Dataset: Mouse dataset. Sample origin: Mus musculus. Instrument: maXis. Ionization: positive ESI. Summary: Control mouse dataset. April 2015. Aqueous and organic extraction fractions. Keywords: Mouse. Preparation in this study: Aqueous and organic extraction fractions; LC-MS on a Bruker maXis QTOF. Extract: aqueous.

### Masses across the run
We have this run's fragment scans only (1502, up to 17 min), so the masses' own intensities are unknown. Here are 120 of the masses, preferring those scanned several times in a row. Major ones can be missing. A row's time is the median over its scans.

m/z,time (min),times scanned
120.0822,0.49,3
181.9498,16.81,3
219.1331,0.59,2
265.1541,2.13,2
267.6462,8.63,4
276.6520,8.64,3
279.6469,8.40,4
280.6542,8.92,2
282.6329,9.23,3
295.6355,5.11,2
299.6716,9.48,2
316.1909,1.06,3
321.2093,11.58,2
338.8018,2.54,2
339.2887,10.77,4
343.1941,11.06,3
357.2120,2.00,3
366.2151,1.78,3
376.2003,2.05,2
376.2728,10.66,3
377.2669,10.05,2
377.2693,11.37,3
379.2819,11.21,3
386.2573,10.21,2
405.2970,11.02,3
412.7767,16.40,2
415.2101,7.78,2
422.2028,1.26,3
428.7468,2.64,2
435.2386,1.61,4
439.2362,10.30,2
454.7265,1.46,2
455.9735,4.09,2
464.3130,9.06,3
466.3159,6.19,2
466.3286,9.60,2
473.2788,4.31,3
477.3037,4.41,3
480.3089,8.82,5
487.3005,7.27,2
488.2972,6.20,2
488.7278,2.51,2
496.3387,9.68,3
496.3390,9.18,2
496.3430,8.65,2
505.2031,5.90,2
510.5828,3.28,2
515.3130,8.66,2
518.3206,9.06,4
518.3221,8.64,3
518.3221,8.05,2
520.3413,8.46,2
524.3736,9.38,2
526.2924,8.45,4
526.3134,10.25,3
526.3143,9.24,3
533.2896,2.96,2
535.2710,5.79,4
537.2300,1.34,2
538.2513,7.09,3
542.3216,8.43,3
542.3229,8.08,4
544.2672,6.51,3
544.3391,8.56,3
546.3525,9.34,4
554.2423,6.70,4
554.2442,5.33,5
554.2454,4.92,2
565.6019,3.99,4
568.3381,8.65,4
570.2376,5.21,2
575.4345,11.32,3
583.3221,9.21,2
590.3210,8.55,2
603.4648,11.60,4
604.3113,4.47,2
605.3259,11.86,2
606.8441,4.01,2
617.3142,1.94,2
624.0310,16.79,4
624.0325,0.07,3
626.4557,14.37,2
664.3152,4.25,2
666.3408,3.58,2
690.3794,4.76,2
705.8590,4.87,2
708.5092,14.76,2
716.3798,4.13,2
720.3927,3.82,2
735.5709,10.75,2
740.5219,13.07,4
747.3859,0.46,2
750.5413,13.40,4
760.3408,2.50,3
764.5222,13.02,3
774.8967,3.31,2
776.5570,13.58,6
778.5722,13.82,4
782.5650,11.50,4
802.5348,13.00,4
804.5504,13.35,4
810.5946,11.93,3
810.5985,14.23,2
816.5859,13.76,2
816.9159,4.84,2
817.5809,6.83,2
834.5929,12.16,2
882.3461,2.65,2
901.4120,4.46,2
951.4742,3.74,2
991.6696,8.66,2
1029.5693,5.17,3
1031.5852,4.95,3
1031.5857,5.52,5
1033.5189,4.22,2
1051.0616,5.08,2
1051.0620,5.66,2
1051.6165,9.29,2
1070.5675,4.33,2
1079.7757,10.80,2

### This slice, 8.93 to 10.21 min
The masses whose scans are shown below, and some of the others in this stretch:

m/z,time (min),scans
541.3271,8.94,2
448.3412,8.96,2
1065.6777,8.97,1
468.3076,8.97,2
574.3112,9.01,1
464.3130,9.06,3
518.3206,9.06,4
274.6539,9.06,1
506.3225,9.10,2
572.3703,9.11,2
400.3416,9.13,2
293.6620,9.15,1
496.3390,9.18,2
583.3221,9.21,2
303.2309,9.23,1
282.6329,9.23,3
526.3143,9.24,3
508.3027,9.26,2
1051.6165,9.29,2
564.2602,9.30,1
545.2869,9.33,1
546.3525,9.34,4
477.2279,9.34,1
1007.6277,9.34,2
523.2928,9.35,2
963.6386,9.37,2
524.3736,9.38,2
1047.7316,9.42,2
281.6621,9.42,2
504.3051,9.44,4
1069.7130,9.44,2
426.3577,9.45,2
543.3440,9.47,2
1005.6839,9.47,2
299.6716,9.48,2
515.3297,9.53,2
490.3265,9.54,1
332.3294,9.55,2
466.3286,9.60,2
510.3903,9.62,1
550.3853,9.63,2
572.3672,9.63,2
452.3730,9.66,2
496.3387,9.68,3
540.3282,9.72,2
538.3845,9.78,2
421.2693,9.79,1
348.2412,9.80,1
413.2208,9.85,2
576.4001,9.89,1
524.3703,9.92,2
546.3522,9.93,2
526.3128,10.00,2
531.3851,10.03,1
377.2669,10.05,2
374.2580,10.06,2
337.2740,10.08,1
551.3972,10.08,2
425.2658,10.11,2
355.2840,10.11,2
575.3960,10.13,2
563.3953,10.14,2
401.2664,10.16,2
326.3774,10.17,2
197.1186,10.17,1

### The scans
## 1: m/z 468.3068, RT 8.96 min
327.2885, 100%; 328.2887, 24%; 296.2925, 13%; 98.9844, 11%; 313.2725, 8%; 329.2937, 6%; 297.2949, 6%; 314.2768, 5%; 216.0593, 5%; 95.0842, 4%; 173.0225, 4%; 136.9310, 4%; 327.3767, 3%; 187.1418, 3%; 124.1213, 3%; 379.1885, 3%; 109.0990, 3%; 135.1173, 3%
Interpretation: [M+H]+ of LPE 17:0, C22H46NO7P (rule-based lipid annotation).
Peak formulas, by exact mass:
  327.2885 = C20H39O3+
  313.2725 = C19H37O3+
  296.2925 = C19H38NO+
  98.9844 = H4O4P+
  95.0842 = C7H11+

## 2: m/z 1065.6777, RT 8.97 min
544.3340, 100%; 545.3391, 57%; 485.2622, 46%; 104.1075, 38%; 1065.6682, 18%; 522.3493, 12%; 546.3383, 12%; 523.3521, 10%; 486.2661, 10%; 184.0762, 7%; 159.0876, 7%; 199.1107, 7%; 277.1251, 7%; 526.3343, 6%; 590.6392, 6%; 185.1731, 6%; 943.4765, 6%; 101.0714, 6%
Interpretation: The ion is C52H104N2NaO14P2+. Much of the strong signal is not assigned to this ion.

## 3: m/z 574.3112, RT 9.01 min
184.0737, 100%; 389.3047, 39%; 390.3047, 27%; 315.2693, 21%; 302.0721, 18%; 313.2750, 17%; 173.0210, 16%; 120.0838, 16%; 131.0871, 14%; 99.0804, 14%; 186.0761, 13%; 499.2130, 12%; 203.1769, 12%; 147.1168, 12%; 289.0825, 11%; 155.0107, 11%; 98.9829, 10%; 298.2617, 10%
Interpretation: The ion is C26H50NNaO9P+. This ion alone may not settle the call.
Peak formulas, by exact mass:
  315.2693 = C22H35O+
  313.2750 = C19H37O3+
  147.1168 = C11H15+
  99.0804 = C6H11O+

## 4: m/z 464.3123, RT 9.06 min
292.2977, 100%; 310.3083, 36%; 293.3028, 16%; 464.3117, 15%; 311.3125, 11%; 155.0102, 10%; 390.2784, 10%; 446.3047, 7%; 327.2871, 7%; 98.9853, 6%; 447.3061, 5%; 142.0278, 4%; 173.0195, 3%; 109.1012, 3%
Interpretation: Ion C23H47NO6P+, likely [M+H]+ of C23H46NO6P; structure open. Likely class: Glycerophospholipids.
Peak formulas, by exact mass:
  464.3117 = precursor
  446.3047 = C23H45NO5P+
  390.2784 = C20H41NO4P+
  327.2871 = C20H39O3+
  310.3083 = C20H40NO+
  292.2977 = C20H38N+
  155.0102 = C3H8O5P+
  98.9853 = H4O4P+
Structure candidates for C23H46NO6P [M+H]+, most likely first:
  CCCCCC=CCC=CCCCCCCCCNCCOP(=O)(O)OCC(O)CO (in silico) 0.14
  something else 0.86

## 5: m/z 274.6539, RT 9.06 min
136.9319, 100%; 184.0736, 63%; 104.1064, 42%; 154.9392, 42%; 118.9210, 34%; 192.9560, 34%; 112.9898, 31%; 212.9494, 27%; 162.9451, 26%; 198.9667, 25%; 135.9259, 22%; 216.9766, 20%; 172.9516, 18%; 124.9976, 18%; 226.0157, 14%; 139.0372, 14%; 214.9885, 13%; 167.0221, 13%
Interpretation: No annotation.

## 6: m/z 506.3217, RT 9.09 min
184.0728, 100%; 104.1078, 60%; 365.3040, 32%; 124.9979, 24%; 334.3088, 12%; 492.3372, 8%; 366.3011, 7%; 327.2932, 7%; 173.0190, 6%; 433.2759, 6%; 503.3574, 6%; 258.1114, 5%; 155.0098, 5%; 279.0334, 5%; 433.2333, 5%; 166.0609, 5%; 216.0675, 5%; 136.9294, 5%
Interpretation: The ion is C25H49NO7P+.
Peak formulas, by exact mass:
  433.2333 = C21H38O7P+
  366.3011 = C22H40NO3+
  365.3040 = C23H41O3+
  334.3088 = C22H40NO+
  216.0675 = C12H10NO3+
  184.0728 = C5H15NO4P+
  155.0098 = C3H8O5P+
  104.1078 = C5H14NO+

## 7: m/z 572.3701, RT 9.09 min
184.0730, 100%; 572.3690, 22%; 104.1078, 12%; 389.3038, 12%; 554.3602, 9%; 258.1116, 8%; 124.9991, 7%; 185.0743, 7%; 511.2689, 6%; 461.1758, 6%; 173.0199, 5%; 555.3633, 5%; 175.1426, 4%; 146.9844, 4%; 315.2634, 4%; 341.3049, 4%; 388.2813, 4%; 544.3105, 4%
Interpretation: Lipid LPC 22:4 (C30H54NO7P, [M+H]+); chains and positions are not fixed.
Peak formulas, by exact mass:
  572.3690 = precursor
  554.3602 = C30H53NO6P+
  389.3038 = C25H41O3+
  184.0730 = C5H15NO4P+
  173.0199 = C3H10O6P+
  124.9991 = C2H6O4P+
  104.1078 = C5H14NO+

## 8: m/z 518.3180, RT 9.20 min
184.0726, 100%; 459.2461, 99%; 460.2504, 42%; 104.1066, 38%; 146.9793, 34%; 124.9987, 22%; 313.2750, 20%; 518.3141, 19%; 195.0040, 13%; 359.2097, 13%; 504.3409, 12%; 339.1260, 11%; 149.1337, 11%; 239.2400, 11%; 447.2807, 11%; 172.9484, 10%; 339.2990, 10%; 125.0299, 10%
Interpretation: Tentative composition C24H50NNaO7P+. Likely class: Glycerophospholipids.
Peak formulas, by exact mass:
  459.2461 = C21H41NaO7P+
  447.2807 = C21H45NaO6P+
  313.2750 = C19H37O3+
  149.1337 = C11H17+
  104.1066 = C5H14NO+

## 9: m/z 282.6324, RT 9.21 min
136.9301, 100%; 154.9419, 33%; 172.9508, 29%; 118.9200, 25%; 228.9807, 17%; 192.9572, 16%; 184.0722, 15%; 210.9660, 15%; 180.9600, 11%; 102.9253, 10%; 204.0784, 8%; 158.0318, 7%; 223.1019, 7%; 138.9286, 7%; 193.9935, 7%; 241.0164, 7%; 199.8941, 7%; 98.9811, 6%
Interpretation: Likely inorganic or metal-containing ion.

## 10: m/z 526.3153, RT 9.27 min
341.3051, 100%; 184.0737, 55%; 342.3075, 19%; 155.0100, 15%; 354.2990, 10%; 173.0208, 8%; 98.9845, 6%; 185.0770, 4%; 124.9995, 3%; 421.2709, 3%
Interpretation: Tentatively the lipid LPS 18:0 (C24H48NO9P, [M+H]+).
Peak formulas, by exact mass:
  354.2990 = C21H40NO3+
  341.3051 = C21H41O3+
  184.0737 = C5H15NO4P+
  173.0208 = C3H10O6P+
  155.0100 = C3H8O5P+
  98.9845 = H4O4P+

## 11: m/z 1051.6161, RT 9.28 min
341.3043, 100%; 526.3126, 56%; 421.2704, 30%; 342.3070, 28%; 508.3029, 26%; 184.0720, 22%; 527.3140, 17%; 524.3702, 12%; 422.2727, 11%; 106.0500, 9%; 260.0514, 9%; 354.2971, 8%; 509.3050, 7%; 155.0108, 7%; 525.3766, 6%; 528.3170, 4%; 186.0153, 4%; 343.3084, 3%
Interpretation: Comes out with scan 10, and the two masses fit one molecule, C24H48NO9P, as [M+H]+ there and [2M+H]+ here. So this ion is probably C48H97N2O18P2+.
Peak formulas, by exact mass:
  354.2971 = C21H40NO3+
  341.3043 = C21H41O3+
  184.0720 = C5H15NO4P+
  155.0108 = C3H8O5P+
  106.0500 = C3H8NO3+

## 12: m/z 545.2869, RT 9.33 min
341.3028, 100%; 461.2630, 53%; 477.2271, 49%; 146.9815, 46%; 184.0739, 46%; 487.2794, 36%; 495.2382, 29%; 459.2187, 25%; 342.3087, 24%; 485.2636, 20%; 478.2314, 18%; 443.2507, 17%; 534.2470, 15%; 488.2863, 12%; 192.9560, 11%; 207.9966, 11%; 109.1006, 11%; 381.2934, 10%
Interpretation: Mass differences fit C2H4O2 to 485.2636, C5H8 to 477.2271.

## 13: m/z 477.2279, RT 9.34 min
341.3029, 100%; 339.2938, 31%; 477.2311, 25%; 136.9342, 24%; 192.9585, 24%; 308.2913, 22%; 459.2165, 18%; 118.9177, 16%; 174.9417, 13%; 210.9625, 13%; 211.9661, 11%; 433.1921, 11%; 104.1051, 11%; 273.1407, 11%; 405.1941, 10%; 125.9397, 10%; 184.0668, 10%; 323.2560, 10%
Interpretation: Mass differences fit H2O to 459.2165.

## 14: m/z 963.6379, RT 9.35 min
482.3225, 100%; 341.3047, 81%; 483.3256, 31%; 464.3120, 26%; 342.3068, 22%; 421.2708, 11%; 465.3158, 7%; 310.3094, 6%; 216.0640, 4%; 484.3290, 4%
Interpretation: The ion is C46H97N2O14P2+.
Peak formulas, by exact mass:
  310.3094 = C20H40NO+

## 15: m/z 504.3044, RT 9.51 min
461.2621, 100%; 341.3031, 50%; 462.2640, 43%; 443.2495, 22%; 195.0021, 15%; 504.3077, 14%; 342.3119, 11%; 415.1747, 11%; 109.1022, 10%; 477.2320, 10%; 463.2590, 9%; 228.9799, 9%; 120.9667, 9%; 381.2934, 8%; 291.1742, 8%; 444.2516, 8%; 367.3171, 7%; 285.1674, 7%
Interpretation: Probably LPE 18:0, C23H48NO7P, as [M+Na]+.
Peak formulas, by exact mass:
  504.3077 = precursor
  461.2621 = C21H43NaO7P+
  443.2495 = C21H41NaO6P+
  367.3171 = C21H44NaO3+
  341.3031 = C21H41O3+
  291.1742 = C14H28O4P+
  195.0021 = C3H9NaO6P+
  109.1022 = C8H13+

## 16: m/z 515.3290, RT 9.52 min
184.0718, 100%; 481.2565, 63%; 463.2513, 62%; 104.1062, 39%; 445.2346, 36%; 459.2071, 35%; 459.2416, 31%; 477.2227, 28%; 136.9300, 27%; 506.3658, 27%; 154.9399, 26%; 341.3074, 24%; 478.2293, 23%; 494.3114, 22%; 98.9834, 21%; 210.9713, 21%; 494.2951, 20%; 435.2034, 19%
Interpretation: Fragments with one fitting formula: 104.1062 C5H14NO+.

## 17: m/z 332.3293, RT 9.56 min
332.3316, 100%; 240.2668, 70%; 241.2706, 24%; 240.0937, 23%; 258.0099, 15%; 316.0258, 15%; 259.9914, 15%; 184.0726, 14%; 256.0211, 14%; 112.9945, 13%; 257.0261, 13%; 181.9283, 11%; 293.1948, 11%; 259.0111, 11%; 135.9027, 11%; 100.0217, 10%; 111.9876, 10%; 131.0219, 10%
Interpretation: Tentatively Benzyl-dimethyl-tetradecylammonium, CCCCCCCCCCCCCC[N+](C)(C)Cc1ccccc1 or a related isomer (C23H42N, [M]+). Much of the strong signal is not assigned to this ion.

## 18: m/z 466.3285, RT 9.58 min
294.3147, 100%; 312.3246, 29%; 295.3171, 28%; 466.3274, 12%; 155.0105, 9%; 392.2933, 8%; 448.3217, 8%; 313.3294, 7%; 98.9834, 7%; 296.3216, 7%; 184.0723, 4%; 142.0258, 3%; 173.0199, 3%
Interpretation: Ion C23H49NO6P+, likely [M+H]+ of C23H48NO6P; structure open. Likely class: Glycerophospholipids.
Peak formulas, by exact mass:
  466.3274 = precursor
  448.3217 = C23H47NO5P+
  392.2933 = C20H43NO4P+
  312.3246 = C20H42NO+
  294.3147 = C20H40N+
  155.0105 = C3H8O5P+
  98.9834 = H4O4P+
Structure candidates for C23H48NO6P [M+H]+, most likely first:
  CCCCCCCCC=CCCCCCCCCNCCOP(=O)(O)OCC(O)CO (in silico) 0.09
  something else 0.91

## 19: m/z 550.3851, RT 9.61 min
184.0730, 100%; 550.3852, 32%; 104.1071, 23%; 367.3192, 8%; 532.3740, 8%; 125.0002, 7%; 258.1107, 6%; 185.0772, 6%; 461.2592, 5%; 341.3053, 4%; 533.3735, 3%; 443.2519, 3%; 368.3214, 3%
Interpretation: Lipid LPC 20:1 (C28H56NO7P, [M+H]+); chains and positions are not fixed.
Peak formulas, by exact mass:
  550.3852 = precursor
  532.3740 = C28H55NO6P+
  367.3192 = C23H43O3+
  341.3053 = C21H41O3+
  184.0730 = C5H15NO4P+
  125.0002 = C2H6O4P+
  104.1071 = C5H14NO+

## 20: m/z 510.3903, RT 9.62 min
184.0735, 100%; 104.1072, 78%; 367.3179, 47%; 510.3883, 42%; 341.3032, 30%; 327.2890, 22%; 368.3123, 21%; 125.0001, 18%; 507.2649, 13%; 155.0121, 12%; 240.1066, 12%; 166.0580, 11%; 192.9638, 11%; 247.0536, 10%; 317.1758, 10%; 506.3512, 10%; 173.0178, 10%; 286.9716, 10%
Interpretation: The ion is C26H57NO6P+.
Peak formulas, by exact mass:
  510.3883 = precursor
  367.3179 = C23H43O3+
  341.3032 = C21H41O3+
  327.2890 = C20H39O3+
  184.0735 = C5H15NO4P+
  125.0001 = C2H6O4P+
  104.1072 = C5H14NO+

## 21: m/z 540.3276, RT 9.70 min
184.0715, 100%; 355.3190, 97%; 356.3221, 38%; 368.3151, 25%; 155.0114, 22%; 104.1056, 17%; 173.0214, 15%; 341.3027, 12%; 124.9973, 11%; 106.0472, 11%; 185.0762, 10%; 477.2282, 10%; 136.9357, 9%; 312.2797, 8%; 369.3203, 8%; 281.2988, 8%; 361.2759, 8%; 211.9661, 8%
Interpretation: Tentatively the lipid LPS 19:0 (C25H50NO9P, [M+H]+).
Peak formulas, by exact mass:
  368.3151 = C22H42NO3+
  361.2759 = C23H37O3+
  355.3190 = C22H43O3+
  341.3027 = C21H41O3+
  184.0715 = C5H15NO4P+
  173.0214 = C3H10O6P+
  104.1056 = C5H14NO+

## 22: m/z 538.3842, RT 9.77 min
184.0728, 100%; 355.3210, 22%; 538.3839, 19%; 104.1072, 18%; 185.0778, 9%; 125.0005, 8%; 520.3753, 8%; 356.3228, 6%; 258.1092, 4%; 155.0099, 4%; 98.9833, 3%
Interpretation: lysophosphatidylcholine; LPC 19:0; C27H56NO7P; [M+H]+.
Peak formulas, by exact mass:
  538.3839 = precursor
  520.3753 = C27H55NO6P+
  355.3210 = C22H43O3+
  258.1092 = C8H21NO6P+
  184.0728 = C5H15NO4P+
  125.0005 = C2H6O4P+
  104.1072 = C5H14NO+

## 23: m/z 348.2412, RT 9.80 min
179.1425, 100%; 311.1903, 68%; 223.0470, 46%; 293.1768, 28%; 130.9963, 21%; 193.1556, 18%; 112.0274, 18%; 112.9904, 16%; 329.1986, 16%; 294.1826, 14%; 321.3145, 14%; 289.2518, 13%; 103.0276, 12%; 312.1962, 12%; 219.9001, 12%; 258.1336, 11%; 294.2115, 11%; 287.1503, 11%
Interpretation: Mass differences fit 3 H2O to 294.2115.

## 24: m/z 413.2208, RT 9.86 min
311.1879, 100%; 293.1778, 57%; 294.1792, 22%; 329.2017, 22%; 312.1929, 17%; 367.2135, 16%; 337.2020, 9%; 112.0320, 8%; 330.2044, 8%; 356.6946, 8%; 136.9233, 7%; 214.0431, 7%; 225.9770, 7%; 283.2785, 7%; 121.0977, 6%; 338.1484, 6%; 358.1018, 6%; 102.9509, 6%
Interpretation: Ranked ion formulas (unconfirmed): C19H33N4O4S+ 0.16. Mass differences fit CH2O2 to 367.2135.

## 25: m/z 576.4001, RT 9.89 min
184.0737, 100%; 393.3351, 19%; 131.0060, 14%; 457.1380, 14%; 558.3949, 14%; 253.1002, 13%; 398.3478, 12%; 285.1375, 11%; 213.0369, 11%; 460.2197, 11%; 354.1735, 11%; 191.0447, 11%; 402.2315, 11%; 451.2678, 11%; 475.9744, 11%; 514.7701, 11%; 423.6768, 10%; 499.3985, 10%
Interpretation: lysophosphatidylcholine; LPC 22:2; C30H58NO7P; [M+H]+.
Peak formulas, by exact mass:
  558.3949 = C30H57NO6P+
  393.3351 = C25H45O3+
  184.0737 = C5H15NO4P+

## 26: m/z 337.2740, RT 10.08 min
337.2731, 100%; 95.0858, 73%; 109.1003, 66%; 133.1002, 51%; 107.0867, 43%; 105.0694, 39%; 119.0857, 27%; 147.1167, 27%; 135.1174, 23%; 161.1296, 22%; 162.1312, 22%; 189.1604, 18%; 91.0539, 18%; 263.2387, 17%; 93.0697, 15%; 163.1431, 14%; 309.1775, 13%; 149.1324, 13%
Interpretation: The ion is C21H37O3+. This scan alone may not settle the call.
Peak formulas, by exact mass:
  337.2731 = precursor
  263.2387 = C18H31O+
  149.1324 = C11H17+
  147.1167 = C11H15+
  135.1174 = C10H15+
  133.1002 = C10H13+
  119.0857 = C9H11+
  109.1003 = C8H13+
  107.0867 = C8H11+
  105.0694 = C8H9+
  95.0858 = C7H11+
  93.0697 = C7H9+
  91.0539 = C7H7+

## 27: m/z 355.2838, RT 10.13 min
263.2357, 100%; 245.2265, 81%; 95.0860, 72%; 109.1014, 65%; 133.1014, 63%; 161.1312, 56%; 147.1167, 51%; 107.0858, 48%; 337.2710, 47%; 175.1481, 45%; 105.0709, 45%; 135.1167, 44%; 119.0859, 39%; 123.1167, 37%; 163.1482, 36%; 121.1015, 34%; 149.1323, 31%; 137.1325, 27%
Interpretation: Ion C21H39O4+, likely [M+H]+ of C21H38O4; structure open.
Peak formulas, by exact mass:
  337.2710 = C21H37O3+
  263.2357 = C18H31O+
  245.2265 = C18H29+
  175.1481 = C13H19+
  163.1482 = C12H19+
  161.1312 = C12H17+
  149.1323 = C11H17+
  147.1167 = C11H15+
  137.1325 = C10H17+
  135.1167 = C10H15+
  133.1014 = C10H13+
  123.1167 = C9H15+
  121.1015 = C9H13+
  119.0859 = C9H11+
  109.1014 = C8H13+
  107.0858 = C8H11+
  105.0709 = C8H9+
  95.0860 = C7H11+

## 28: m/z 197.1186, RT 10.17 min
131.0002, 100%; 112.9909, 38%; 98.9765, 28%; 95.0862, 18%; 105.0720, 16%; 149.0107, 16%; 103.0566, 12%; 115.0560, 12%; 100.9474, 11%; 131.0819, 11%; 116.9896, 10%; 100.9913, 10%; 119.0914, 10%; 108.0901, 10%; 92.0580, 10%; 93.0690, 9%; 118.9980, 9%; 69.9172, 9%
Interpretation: Probably not a sample metabolite as such: calcium adduct ion, CaC8H19N3+.

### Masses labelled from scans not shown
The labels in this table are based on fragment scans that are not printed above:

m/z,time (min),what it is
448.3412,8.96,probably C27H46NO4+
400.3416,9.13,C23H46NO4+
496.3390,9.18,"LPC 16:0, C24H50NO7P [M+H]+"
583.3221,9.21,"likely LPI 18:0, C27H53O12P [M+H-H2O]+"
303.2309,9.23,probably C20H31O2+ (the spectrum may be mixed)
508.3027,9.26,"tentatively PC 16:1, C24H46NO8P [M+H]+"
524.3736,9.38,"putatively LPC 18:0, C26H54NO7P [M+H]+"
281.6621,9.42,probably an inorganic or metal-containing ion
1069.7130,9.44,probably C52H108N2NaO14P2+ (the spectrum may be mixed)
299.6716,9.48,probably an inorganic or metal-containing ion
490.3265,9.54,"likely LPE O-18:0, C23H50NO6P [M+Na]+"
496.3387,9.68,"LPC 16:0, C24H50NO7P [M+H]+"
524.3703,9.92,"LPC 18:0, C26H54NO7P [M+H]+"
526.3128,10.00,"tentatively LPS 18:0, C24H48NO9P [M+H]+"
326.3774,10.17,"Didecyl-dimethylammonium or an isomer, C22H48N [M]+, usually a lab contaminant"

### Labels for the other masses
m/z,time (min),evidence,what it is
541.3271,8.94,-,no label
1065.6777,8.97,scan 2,probably C52H104N2NaO14P2+ (the spectrum may be mixed)
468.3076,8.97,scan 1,"LPE 17:0, C22H46NO7P [M+H]+"
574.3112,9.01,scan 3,probably C26H50NNaO9P+
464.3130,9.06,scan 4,probably C23H46NO6P [M+H]+
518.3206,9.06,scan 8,tentatively C24H50NNaO7P+
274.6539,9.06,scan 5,no label
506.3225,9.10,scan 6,C25H49NO7P+
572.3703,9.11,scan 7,"LPC 22:4, C30H54NO7P [M+H]+"
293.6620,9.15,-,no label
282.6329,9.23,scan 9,probably an inorganic or metal-containing ion
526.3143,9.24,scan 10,"tentatively LPS 18:0, C24H48NO9P [M+H]+"
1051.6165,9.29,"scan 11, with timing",probably [2M+H]+ of the molecule that gives 526.3143 (tentatively LPS 18:0)
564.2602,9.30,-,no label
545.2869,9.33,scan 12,no label
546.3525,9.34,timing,probably [M+Na]+ of the molecule that gives 524.3736 (putatively LPC 18:0)
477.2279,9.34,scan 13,no label
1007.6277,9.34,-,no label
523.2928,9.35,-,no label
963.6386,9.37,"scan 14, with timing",probably [2M+H]+ of the molecule that gives 504.3051 (likely LPE 18:0)
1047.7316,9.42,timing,probably [2M+H]+ of the molecule that gives 524.3736 (putatively LPC 18:0)
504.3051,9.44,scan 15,"likely LPE 18:0, C23H48NO7P [M+Na]+"
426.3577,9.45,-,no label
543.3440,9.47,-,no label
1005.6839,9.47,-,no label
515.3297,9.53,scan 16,no label
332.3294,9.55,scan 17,"tentatively Benzyl-dimethyl-tetradecylammonium or an isomer, C23H42N [M]+ (the spectrum may be mixed), usually a lab contaminant"
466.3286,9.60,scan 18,probably C23H48NO6P [M+H]+
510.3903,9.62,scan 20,C26H57NO6P+
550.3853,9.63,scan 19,"LPC 20:1, C28H56NO7P [M+H]+"
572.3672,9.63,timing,probably [M+Na]+ of the molecule that gives 550.3853 (LPC 20:1)
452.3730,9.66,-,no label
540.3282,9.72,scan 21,"tentatively LPS 19:0, C25H50NO9P [M+H]+"
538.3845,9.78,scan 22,"LPC 19:0, C27H56NO7P [M+H]+"
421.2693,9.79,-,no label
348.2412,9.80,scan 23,no label
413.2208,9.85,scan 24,no label
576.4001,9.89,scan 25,"LPC 22:2, C30H58NO7P [M+H]+"
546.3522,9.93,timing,probably [M+Na]+ of the molecule that gives 524.3703 (LPC 18:0)
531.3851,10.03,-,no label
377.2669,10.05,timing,probably [M+Na]+ of the molecule that gives 355.2840 (C21H38O4)
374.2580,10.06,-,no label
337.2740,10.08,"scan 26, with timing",probably [M+H-H2O]+ of the molecule that gives 355.2840 (C21H38O4)
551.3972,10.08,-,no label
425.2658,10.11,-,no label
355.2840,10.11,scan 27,probably C21H38O4 [M+H]+
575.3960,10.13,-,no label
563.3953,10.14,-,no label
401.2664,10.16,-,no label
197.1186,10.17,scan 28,probably a calcium adduct ion

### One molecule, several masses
- At 9.24 min, 2 masses probably come from one molecule, tentatively LPS 18:0 (C24H48NO9P): 526.3143 [M+H]+ and 1051.6165 [2M+H]+.
- At 9.38 min, 3 masses probably come from one molecule, putatively LPC 18:0 (C26H54NO7P): 524.3736 [M+H]+, 546.3525 [M+Na]+ and 1047.7316 [2M+H]+.
- At 9.44 min, 2 masses probably come from one molecule, likely LPE 18:0 (C23H48NO7P): 504.3051 [M+Na]+ and 963.6386 [2M+H]+.
- At 9.63 min, 2 masses probably come from one molecule, LPC 20:1 (C28H56NO7P): 550.3853 [M+H]+ and 572.3672 [M+Na]+.
- At 9.92 min, 2 masses probably come from one molecule, LPC 18:0 (C26H54NO7P): 524.3703 [M+H]+ and 546.3522 [M+Na]+.
- At 10.11 min, 3 masses probably come from one molecule, C21H38O4: 355.2840 [M+H]+, 377.2669 [M+Na]+ and 337.2740 [M+H-H2O]+.